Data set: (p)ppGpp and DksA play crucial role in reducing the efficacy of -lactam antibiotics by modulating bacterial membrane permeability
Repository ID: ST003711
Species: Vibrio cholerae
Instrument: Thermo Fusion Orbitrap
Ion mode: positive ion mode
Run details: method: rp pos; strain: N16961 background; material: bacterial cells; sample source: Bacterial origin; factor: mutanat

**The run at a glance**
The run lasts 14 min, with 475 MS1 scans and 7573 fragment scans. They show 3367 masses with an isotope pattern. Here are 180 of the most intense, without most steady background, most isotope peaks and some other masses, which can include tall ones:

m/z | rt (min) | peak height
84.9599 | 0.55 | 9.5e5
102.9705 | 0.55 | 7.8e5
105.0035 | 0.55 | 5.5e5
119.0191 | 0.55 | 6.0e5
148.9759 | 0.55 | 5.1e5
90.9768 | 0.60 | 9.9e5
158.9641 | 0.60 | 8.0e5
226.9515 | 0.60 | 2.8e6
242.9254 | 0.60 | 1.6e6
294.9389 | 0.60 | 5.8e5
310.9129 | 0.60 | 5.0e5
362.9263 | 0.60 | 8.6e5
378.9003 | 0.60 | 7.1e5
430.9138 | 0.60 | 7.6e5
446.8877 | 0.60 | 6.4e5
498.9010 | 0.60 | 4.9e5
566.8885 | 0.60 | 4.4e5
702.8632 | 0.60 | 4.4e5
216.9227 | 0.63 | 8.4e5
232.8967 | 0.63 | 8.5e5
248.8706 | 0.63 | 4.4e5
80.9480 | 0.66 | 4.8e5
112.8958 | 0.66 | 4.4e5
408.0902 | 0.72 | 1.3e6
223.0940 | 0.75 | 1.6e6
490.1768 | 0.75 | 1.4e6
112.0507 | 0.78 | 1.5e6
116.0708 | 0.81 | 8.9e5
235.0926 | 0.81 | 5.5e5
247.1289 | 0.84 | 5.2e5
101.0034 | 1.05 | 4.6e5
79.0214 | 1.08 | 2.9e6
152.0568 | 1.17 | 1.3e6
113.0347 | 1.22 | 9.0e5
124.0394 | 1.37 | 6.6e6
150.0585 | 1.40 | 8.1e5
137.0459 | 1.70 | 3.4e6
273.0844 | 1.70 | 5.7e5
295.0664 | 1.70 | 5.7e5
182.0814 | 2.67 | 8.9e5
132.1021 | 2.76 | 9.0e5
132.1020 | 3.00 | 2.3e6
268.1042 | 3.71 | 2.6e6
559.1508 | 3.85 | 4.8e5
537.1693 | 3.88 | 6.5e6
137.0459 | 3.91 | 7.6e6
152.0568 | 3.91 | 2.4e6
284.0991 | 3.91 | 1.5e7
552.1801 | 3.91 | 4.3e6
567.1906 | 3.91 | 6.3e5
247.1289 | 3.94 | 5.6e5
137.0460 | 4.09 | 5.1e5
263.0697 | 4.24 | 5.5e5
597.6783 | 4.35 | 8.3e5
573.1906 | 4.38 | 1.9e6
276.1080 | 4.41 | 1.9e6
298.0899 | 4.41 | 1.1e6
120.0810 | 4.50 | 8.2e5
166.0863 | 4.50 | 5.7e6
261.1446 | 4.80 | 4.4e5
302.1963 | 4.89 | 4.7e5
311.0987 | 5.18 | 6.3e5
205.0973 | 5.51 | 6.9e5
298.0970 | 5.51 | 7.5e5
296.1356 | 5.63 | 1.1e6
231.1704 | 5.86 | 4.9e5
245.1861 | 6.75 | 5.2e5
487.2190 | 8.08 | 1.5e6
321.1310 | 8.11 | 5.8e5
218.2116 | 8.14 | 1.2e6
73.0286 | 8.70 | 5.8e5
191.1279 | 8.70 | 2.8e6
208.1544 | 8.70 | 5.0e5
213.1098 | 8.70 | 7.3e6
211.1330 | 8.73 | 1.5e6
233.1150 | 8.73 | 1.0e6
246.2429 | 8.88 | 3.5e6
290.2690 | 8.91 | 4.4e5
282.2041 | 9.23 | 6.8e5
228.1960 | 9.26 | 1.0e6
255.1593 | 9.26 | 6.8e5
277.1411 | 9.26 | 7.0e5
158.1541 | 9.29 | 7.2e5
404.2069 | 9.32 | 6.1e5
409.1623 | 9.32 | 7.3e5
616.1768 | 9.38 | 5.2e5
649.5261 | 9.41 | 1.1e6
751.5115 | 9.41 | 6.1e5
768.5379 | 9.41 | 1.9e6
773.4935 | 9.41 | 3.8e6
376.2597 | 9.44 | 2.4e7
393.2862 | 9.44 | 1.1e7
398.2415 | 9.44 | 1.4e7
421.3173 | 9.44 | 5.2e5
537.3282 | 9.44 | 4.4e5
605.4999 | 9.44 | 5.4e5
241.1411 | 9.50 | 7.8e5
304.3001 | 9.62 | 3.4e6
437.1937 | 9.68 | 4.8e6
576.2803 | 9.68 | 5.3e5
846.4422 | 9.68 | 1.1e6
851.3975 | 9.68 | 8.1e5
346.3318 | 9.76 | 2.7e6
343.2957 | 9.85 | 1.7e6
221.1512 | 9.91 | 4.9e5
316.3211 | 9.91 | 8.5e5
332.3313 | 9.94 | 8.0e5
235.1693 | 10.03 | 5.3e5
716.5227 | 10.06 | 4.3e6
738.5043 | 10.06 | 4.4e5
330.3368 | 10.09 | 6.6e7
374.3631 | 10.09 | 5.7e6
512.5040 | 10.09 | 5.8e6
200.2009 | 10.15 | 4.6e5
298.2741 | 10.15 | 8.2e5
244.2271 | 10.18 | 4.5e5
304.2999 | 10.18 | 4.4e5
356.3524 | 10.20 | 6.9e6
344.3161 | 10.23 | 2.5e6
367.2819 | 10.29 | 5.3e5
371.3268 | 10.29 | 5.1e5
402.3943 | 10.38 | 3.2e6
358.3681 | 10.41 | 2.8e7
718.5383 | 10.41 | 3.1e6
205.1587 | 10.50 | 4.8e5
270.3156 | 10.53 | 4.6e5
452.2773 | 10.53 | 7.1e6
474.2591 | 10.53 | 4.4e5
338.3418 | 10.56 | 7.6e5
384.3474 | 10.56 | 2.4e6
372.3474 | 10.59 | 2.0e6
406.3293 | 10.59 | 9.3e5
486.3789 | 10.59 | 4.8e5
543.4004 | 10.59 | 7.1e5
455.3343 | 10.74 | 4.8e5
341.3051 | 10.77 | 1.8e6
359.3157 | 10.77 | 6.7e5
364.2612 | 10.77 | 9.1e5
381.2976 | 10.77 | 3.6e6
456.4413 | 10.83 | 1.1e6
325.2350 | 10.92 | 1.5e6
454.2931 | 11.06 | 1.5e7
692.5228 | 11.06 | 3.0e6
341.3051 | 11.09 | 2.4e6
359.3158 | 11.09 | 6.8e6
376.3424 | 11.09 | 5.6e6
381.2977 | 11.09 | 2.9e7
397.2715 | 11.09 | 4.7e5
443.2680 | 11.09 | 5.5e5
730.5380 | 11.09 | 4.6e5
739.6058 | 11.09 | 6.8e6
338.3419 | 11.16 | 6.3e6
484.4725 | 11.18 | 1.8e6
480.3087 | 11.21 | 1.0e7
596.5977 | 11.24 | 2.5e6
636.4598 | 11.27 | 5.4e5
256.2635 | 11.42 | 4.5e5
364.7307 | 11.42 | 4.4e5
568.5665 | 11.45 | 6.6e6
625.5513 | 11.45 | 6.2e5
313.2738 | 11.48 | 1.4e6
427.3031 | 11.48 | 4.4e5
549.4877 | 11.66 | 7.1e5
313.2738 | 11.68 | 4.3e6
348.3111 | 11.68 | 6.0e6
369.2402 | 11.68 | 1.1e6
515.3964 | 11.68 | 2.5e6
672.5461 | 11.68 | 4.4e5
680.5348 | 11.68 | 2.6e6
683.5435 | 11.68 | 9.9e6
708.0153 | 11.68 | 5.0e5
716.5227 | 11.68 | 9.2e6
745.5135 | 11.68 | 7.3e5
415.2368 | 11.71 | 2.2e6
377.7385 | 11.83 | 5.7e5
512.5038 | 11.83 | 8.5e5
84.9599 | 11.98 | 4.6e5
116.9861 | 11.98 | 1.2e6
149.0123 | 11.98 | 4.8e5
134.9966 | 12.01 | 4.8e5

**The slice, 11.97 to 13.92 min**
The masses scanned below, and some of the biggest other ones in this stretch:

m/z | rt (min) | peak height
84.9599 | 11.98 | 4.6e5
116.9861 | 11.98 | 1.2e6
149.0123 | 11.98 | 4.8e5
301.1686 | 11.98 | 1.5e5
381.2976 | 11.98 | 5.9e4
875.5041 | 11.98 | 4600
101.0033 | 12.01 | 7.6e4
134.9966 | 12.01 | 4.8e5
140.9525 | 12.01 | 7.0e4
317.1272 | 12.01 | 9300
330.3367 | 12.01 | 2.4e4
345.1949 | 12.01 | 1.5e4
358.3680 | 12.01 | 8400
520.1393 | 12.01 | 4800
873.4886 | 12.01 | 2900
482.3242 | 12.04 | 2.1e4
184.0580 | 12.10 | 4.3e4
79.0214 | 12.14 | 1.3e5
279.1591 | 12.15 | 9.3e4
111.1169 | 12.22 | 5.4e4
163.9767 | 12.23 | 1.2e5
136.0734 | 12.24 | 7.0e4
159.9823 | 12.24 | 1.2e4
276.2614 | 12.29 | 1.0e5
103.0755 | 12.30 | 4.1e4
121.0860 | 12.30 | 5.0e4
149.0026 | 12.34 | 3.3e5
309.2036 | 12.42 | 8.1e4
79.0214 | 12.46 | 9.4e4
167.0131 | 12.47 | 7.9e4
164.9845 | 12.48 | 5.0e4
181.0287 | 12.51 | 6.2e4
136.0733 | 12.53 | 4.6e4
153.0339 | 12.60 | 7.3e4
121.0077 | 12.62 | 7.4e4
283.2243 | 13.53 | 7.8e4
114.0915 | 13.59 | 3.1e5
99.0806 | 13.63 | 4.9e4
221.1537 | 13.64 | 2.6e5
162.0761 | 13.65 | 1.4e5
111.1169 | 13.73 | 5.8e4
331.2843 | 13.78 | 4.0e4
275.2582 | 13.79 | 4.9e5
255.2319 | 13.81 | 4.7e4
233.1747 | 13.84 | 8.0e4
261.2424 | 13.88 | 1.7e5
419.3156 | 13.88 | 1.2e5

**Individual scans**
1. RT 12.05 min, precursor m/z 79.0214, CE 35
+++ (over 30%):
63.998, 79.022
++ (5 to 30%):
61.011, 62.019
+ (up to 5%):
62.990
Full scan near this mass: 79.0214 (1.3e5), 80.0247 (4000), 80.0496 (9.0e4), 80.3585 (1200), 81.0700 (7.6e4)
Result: Best structure, with high confidence: Dimethyl sulfoxide, C[S+](C)[O-] (C2H6OS, [M+H]+).
Possible structures for C2H6OS [M+H]+ (probability): Dimethyl sulfoxide, C[S+](C)[O-] 0.90; none of these 0.10
Fragment ions: 79.022: C2H7OS+ precursor; 61.011: C2H5S+ (H2O lost)

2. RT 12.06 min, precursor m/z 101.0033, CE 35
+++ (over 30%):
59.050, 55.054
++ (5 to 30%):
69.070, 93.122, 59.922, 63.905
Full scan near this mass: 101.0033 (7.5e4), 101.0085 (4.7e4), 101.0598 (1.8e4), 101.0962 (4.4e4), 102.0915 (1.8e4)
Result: Ion formula C2H6NaOS+; adduct and structure open. Another ion of the same compound would help confirm this. Much of the strong signal is not assigned to this ion. The spectrum may be mixed.

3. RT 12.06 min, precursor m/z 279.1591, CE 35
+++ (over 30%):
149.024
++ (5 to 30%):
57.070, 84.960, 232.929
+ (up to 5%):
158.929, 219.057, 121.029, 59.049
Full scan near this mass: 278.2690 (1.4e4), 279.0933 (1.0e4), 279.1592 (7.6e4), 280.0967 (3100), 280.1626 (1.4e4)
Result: [M+H]+ of C16H22O4; a weak lead is Dibutyl phthalate, CCCCOC(=O)c1ccccc1C(=O)OCCCC or something close to it. Likely class: Benzene and substituted derivatives. This scan alone may not settle the call.
Fragment ions: 149.024: C8H5O3+ (C8H18O lost); 57.070: C4H9+

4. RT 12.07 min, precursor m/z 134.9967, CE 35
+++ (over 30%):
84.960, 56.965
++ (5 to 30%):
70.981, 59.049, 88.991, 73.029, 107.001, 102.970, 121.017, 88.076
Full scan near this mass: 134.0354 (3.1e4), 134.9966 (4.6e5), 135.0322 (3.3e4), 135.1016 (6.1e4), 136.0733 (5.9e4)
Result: Likely metal adduct ion.

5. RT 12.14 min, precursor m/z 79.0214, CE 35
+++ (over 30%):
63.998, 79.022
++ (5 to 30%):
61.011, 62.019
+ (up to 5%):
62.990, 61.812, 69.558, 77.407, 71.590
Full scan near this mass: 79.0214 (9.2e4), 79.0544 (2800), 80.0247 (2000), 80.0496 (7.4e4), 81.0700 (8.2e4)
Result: Best structure, with high confidence: Dimethyl sulfoxide, C[S+](C)[O-] (C2H6OS, [M+H]+).
Possible structures for C2H6OS [M+H]+ (probability): Dimethyl sulfoxide, C[S+](C)[O-] 0.90; none of these 0.10
Fragment ions: 79.022: C2H7OS+ precursor; 62.990: CH3OS+ (CH4 lost); 61.011: C2H5S+ (H2O lost)

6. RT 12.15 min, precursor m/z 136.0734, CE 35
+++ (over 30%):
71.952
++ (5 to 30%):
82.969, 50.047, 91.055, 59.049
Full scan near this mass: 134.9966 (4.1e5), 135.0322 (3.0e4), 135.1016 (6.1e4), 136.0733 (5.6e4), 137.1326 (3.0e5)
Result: Ion formula C6H11NNaO+; adduct and structure open. Another ion of the same compound would help confirm this.

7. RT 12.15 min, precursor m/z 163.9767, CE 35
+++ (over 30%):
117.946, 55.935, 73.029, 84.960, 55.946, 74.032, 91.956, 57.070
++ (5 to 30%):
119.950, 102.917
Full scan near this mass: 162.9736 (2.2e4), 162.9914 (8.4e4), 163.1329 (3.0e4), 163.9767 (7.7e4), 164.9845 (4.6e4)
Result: Likely iron adduct ion: FeC3H8O4+.

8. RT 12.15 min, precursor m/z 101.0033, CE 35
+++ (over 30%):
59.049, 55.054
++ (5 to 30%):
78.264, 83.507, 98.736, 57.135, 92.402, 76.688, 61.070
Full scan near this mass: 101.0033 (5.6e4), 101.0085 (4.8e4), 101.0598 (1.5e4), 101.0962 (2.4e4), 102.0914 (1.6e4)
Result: Ion formula C2H6NaOS+; adduct and structure open. Another ion of the same compound would help confirm this. Much of the strong signal is not assigned to this ion. The spectrum may be mixed.

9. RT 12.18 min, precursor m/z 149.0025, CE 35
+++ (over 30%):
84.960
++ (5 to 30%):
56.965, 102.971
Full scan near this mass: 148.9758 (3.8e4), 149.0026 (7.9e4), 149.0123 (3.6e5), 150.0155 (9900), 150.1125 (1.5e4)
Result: Likely inorganic or metal-containing ion. The spectrum may be mixed.

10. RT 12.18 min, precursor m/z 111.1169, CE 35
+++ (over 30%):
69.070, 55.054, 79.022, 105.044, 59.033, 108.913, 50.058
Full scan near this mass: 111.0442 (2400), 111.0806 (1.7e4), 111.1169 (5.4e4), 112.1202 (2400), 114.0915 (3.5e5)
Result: Ion formula C8H15+; adduct and structure open.

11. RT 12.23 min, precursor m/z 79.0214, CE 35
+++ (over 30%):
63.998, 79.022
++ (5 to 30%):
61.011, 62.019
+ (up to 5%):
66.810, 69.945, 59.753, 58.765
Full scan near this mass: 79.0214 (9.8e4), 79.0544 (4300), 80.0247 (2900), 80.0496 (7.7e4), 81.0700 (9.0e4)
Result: Best structure, with high confidence: Dimethyl sulfoxide, C[S+](C)[O-] (C2H6OS, [M+H]+).
Possible structures for C2H6OS [M+H]+ (probability): Dimethyl sulfoxide, C[S+](C)[O-] 0.90; none of these 0.10
Fragment ions: 79.022: C2H7OS+ precursor; 61.011: C2H5S+ (H2O lost)

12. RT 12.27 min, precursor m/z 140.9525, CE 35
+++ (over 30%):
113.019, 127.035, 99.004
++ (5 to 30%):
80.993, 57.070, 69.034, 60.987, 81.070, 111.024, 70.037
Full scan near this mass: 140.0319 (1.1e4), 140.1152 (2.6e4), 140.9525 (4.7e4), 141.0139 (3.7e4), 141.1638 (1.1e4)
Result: Unassigned. The spectrum may be mixed.

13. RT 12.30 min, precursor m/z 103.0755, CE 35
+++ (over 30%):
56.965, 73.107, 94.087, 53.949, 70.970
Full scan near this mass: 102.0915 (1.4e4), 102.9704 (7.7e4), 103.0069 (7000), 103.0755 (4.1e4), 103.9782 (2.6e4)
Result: Ion C5H11O2+, likely [M+H]+ of C5H10O2; structure open. Much of the strong signal is not assigned to this ion. The spectrum may be mixed.

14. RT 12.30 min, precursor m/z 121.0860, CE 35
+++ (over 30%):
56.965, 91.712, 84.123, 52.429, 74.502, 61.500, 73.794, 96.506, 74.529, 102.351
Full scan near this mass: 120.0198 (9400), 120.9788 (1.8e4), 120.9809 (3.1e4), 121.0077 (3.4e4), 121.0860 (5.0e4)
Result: Tentative composition C5H13O3+. This scan alone may not settle the call. Much of the strong signal is not assigned to this ion. The spectrum may be mixed.

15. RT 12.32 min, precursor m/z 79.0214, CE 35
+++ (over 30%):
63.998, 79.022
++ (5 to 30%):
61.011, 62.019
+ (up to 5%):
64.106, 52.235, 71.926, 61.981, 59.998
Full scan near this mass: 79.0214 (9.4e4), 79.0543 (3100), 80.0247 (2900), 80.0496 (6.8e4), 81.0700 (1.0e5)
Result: Likely Dimethyl sulfoxide, C[S+](C)[O-] (C2H6OS, [M+H]+). This scan alone may not settle the call.
Possible structures for C2H6OS [M+H]+ (probability): Dimethyl sulfoxide, C[S+](C)[O-] 0.84; none of these 0.16
Fragment ions: 79.022: C2H7OS+ precursor; 61.011: C2H5S+ (H2O lost)

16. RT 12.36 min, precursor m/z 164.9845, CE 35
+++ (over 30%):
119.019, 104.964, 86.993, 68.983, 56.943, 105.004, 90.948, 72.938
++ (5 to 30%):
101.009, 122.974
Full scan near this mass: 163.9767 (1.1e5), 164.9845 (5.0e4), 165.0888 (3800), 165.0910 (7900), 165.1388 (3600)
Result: Likely inorganic or metal-containing ion.

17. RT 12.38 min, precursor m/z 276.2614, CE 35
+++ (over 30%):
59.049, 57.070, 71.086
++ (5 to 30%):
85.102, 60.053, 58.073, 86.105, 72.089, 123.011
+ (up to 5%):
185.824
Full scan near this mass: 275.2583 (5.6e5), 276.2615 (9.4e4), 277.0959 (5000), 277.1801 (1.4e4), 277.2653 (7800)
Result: Ion C16H35O3+, likely [M+H]+ of C16H34O3; structure open. What was isolated is the M+1 isotope of that ion.

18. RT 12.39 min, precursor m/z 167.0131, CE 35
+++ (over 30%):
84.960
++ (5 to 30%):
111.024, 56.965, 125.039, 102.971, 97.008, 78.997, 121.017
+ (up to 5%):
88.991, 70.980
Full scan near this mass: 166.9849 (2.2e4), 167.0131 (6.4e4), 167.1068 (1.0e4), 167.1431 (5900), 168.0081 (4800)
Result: Likely calcium adduct ion: CaC5H7N2O2+.

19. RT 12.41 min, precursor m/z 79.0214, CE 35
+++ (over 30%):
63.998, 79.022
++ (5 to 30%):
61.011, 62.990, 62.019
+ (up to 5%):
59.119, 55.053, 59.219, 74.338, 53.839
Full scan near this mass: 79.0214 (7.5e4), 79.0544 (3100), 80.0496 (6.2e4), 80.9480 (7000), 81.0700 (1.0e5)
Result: Likely Dimethyl sulfoxide, C[S+](C)[O-] or a close isomer (C2H6OS, [M+H]+).
Possible structures for C2H6OS [M+H]+ (probability): Dimethyl sulfoxide, C[S+](C)[O-] 0.39; none of these 0.61
Fragment ions: 79.022: C2H7OS+ precursor; 62.990: CH3OS+ (CH4 lost); 61.011: C2H5S+ (H2O lost)

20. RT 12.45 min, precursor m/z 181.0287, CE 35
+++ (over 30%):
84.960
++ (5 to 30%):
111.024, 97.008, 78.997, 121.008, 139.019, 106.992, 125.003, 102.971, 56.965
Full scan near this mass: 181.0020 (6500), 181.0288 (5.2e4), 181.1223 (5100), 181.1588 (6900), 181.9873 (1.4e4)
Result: Likely calcium adduct ion: CaC6H9N2O2+.

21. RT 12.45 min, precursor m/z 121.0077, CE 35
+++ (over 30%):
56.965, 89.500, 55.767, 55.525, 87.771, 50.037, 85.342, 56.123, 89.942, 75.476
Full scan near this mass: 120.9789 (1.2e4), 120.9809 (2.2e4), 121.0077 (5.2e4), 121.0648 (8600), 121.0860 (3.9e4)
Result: Likely calcium adduct ion: CaC4H5N2+. This scan alone may not settle the call. The spectrum may be mixed.

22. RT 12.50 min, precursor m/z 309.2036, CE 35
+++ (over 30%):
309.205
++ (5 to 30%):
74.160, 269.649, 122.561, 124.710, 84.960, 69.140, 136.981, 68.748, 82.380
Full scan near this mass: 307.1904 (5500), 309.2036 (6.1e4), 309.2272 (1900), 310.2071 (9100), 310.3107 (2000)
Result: Tentative composition C16H30NaO4+. This scan alone may not settle the call.

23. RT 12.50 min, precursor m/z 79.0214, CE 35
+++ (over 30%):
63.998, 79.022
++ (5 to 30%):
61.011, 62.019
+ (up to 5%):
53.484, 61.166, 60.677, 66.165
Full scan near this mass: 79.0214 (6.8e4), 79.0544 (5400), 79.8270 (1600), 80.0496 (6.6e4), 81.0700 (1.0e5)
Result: Best structure, with high confidence: Dimethyl sulfoxide, C[S+](C)[O-] (C2H6OS, [M+H]+).
Possible structures for C2H6OS [M+H]+ (probability): Dimethyl sulfoxide, C[S+](C)[O-] 0.90; none of these 0.10
Fragment ions: 79.022: C2H7OS+ precursor; 61.011: C2H5S+ (H2O lost)

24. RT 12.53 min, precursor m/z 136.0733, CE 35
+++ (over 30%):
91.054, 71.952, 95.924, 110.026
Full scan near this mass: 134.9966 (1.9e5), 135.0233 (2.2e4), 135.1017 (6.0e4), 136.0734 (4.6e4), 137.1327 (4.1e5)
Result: Ion formula C6H11NNaO+; adduct and structure open. Another ion of the same compound would help confirm this.

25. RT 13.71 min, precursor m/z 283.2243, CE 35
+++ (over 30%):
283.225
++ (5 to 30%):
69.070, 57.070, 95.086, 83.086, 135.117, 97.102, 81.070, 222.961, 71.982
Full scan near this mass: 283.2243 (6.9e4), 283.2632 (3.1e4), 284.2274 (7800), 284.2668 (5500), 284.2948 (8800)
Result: Ion C15H32NaO3+, likely [M+Na]+ of C15H32O3; structure open. Likely class: Organooxygen compounds. Another ion of the same compound would help confirm this.
Fragment ions: 283.225: C15H32NaO3+ precursor; 135.117: C10H15+; 97.102: C7H13+; 95.086: C7H11+; 83.086: C6H11+; 81.070: C6H9+; 69.070: C5H9+; 57.070: C4H9+

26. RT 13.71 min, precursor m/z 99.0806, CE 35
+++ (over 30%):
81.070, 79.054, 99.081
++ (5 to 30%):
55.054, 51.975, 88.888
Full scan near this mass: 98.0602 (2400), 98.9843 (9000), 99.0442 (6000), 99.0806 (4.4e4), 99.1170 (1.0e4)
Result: Ion C6H11O+, likely [M+H]+ of C6H10O; structure open.
Possible structures for C6H10O [M+H]+ (probability): Cyclohexanone, O=C1CCCCC1 0.12; 3-methylcyclopentanone, CC1CCC(=O)C1 0.08; 4-hexen-3-one, CC=CC(=O)CC 0.07; none of these 0.73
Fragment ions: 99.081: C6H11O+ precursor; 81.070: C6H9+ (H2O lost); 55.054: C4H7+ (C2H4O lost)

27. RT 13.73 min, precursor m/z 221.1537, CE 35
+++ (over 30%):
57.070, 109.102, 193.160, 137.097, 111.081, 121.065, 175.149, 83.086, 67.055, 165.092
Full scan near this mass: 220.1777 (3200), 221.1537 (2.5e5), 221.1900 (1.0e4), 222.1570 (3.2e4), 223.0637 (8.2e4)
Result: Ion formula C14H21O2+; adduct and structure open.
Fragment ions: 193.160: C13H21O+ (CO lost); 175.149: C13H19+ (CH2O2 lost); 165.092: C10H13O2+ (C4H8 lost); 137.097: C9H13O+ (C5H8O lost); 121.065: C8H9O+ (C6H12O lost); 111.081: C7H11O+ (C7H10O lost); 109.102: C8H13+ (C6H8O2 lost); 83.086: C6H11+ (C8H10O2 lost); 67.055: C5H7+ (C9H14O2 lost); 57.070: C4H9+ (C10H12O2 lost)

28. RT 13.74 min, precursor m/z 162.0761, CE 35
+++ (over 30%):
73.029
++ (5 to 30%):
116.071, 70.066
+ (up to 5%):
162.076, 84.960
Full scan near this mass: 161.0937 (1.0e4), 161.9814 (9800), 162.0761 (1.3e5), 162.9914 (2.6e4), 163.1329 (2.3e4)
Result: Ion formula C6H12NO4+; adduct and structure open.
Fragment ions: 162.076: C6H12NO4+ precursor; 116.071: C5H10NO2+ (CH2O2 lost); 73.029: C3H5O2+ (C3H7NO2 lost); 70.066: C4H8N+ (C2H4O4 lost)

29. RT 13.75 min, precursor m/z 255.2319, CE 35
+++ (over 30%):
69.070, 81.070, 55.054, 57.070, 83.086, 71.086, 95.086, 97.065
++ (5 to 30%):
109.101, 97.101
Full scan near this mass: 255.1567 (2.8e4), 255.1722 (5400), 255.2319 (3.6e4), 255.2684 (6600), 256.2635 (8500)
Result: Ion formula C16H31O2+; adduct and structure open.
Fragment ions: 109.101: C8H13+ (C8H18O2 lost); 97.101: C7H13+ (C9H18O2 lost); 97.065: C6H9O+ (C10H22O lost); 95.086: C7H11+ (C9H20O2 lost); 83.086: C6H11+ (C10H20O2 lost); 81.070: C6H9+ (C10H22O2 lost); 71.086: C5H11+ (C11H20O2 lost); 69.070: C5H9+ (C11H22O2 lost); 57.070: C4H9+ (C12H22O2 lost); 55.054: C4H7+

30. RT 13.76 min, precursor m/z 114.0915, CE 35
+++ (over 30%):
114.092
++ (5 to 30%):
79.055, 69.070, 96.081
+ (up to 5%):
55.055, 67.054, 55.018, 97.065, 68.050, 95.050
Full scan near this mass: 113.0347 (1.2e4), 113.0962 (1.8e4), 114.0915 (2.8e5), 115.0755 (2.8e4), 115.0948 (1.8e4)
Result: Ion formula C6H12NO+; adduct and structure open.
Fragment ions: 114.092: C6H12NO+ precursor; 97.065: C6H9O+ (NH3 lost); 96.081: C6H10N+ (H2O lost); 79.055: C6H7+ (H2O + NH3 lost); 69.070: C5H9+ (CH3NO lost); 68.050: C4H6N+ (C2H6O lost); 67.054: C5H7+ (CH5NO lost); 55.055: C4H7+ (C2H5NO lost); 55.018: C3H3O+ (C3H9N lost)

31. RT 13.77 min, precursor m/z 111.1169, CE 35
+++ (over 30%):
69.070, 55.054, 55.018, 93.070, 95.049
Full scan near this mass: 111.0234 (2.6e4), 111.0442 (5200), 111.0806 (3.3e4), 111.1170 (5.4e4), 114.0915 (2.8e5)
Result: Ion formula C8H15+; adduct and structure open.
Fragment ions: 69.070: C5H9+ (C3H6 lost); 55.054: C4H7+ (C4H8 lost)

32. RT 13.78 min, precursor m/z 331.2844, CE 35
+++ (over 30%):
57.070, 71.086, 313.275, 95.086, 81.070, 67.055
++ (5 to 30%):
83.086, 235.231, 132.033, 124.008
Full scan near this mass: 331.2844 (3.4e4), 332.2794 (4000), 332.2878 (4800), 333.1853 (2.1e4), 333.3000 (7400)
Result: Ion formula C19H39O4+; adduct and structure open.
Fragment ions: 313.275: C19H37O3+ (H2O lost); 95.086: C7H11+; 83.086: C6H11+; 81.070: C6H9+; 71.086: C5H11+; 67.055: C5H7+; 57.070: C4H9+

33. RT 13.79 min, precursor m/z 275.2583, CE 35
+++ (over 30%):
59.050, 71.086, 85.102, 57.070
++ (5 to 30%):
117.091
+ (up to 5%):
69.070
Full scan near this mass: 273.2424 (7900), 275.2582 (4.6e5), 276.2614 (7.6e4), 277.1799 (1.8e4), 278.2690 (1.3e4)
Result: Ion C16H35O3+, likely [M+H]+ of C16H34O3; structure open.
Possible structures for C16H34O3 [M+H]+ (probability): 1-(1-decoxypropan-2-yloxy)propan-2-ol, CCCCCCCCCCOCC(C)OCC(C)O 0.11; CC(C)CCCC(C)CCOCC(C)OCC(C)O (in silico) 0.08; none of these 0.81
Fragment ions: 117.091: C6H13O2+ (C10H22O lost); 85.102: C6H13+ (C10H22O3 lost); 71.086: C5H11+; 69.070: C5H9+; 59.050: C3H7O+; 57.070: C4H9+

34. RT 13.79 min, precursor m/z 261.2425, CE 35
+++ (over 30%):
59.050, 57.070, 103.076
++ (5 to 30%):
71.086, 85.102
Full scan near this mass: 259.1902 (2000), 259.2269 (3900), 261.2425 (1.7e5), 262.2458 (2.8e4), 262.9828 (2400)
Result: Ion C15H33O3+, likely [M+H]+ of C15H32O3; structure open. Likely class: Organooxygen compounds.
Possible structures for C15H32O3 [M+H]+ (probability): 1-[2-(2-methoxyethoxy)ethoxy]decane, CCCCCCCCCCOCCOCCOC 0.45; none of these 0.55
Fragment ions: 103.076: C5H11O2+ (C10H22O lost); 85.102: C6H13+ (C9H20O3 lost); 71.086: C5H11+ (C10H22O3 lost); 59.050: C3H7O+; 57.070: C4H9+

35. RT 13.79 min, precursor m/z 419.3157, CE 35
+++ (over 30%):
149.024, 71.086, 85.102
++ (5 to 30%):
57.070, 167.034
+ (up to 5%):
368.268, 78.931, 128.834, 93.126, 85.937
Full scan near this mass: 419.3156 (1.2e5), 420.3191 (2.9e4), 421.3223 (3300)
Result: Best formula C26H42O4 as [M+H]+; not identified further.
Fragment ions: 167.034: C8H7O4+; 149.024: C8H5O3+; 85.102: C6H13+; 71.086: C5H11+; 57.070: C4H9+

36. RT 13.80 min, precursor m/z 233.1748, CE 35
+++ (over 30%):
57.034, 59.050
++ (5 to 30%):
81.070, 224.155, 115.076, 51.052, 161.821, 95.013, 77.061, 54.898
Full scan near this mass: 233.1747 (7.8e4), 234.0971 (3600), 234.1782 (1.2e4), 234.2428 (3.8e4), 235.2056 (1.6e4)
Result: Ion formula C12H25O4+; adduct and structure open.
Possible structures (probability): C=CCOCC(C)OCC(C)OCC(C)O as [M+H]+ 0.05; Tetrapropylene glycol, CC(O)COC(C)COC(C)COC(C)CO as [M+H-H2O]+ 0.05; none of these 0.90
Fragment ions: 115.076: C6H11O2+ (C6H14O2 lost); 81.070: C6H9+; 59.050: C3H7O+ (C9H18O3 lost); 57.034: C3H5O+ (C9H20O3 lost)

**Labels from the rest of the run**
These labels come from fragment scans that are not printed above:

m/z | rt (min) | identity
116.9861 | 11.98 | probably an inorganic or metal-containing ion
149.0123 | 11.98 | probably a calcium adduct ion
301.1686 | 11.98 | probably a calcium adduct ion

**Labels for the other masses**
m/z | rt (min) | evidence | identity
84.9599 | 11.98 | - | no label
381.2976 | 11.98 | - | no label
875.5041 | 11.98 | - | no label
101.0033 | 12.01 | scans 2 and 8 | probably C2H6NaOS+ (the spectrum may be mixed)
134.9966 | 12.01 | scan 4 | probably a metal adduct ion
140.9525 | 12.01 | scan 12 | no label
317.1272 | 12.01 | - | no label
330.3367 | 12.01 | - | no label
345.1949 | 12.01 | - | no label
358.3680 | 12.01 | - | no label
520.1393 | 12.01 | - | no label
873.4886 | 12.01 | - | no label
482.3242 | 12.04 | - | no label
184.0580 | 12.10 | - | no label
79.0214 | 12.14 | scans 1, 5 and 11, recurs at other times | Dimethyl sulfoxide, C2H6OS [M+H]+, usually a lab contaminant (perhaps background, or a peak's tail)
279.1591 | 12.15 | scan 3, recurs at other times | tentatively Dibutyl phthalate or an isomer, C16H22O4 [M+H]+, usually a lab contaminant (perhaps background, or a peak's tail)
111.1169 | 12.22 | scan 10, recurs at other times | probably C8H15+ (perhaps background, or a peak's tail)
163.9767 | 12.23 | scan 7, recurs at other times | probably an iron adduct ion (perhaps background, or a peak's tail)
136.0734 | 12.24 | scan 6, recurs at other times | probably C6H11NNaO+ (perhaps background, or a peak's tail)
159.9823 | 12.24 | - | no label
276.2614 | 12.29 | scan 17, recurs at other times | perhaps an isotope peak of C16H35O3+ (perhaps background, or a peak's tail)
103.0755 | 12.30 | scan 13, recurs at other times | probably C5H10O2 [M+H]+ (the spectrum may be mixed) (perhaps background, or a peak's tail)
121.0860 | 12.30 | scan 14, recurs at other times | tentatively C5H13O3+ (the spectrum may be mixed) (perhaps background, or a peak's tail)
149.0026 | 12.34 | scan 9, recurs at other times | probably an inorganic or metal-containing ion (perhaps background, or a peak's tail)
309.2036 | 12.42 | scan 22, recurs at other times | tentatively C16H30NaO4+ (perhaps background, or a peak's tail)
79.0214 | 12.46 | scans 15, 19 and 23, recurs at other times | likely Dimethyl sulfoxide, C2H6OS [M+H]+, usually a lab contaminant (perhaps background, or a peak's tail)
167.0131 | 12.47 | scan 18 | probably a calcium adduct ion
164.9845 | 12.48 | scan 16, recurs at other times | probably an inorganic or metal-containing ion (perhaps background, or a peak's tail)
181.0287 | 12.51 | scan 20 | probably a calcium adduct ion
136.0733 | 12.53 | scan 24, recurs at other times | probably C6H11NNaO+ (perhaps background, or a peak's tail)
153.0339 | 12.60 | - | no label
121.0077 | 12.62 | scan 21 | probably a calcium adduct ion
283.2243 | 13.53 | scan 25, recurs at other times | probably C15H32O3 [M+Na]+ (perhaps background, or a peak's tail)
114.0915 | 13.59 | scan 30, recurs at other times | C6H12NO+ (perhaps background, or a peak's tail)
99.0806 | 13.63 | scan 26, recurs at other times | probably C6H10O [M+H]+ (perhaps background, or a peak's tail)
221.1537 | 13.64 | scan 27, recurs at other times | C14H21O2+ (perhaps background, or a peak's tail)
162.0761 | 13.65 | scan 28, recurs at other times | C6H12NO4+ (perhaps background, or a peak's tail)
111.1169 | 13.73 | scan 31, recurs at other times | C8H15+ (perhaps background, or a peak's tail)
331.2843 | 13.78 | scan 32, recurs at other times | C19H39O4+ (perhaps background, or a peak's tail)
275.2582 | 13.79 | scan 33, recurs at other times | probably C16H34O3 [M+H]+ (perhaps background, or a peak's tail)
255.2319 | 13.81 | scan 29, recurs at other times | C16H31O2+ (perhaps background, or a peak's tail)
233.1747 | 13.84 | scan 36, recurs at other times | C12H25O4+ (perhaps background, or a peak's tail)
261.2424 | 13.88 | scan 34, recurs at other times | probably C15H32O3 [M+H]+ (perhaps background, or a peak's tail)
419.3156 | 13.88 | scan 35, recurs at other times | probably C26H42O4 [M+H]+ (perhaps background, or a peak's tail)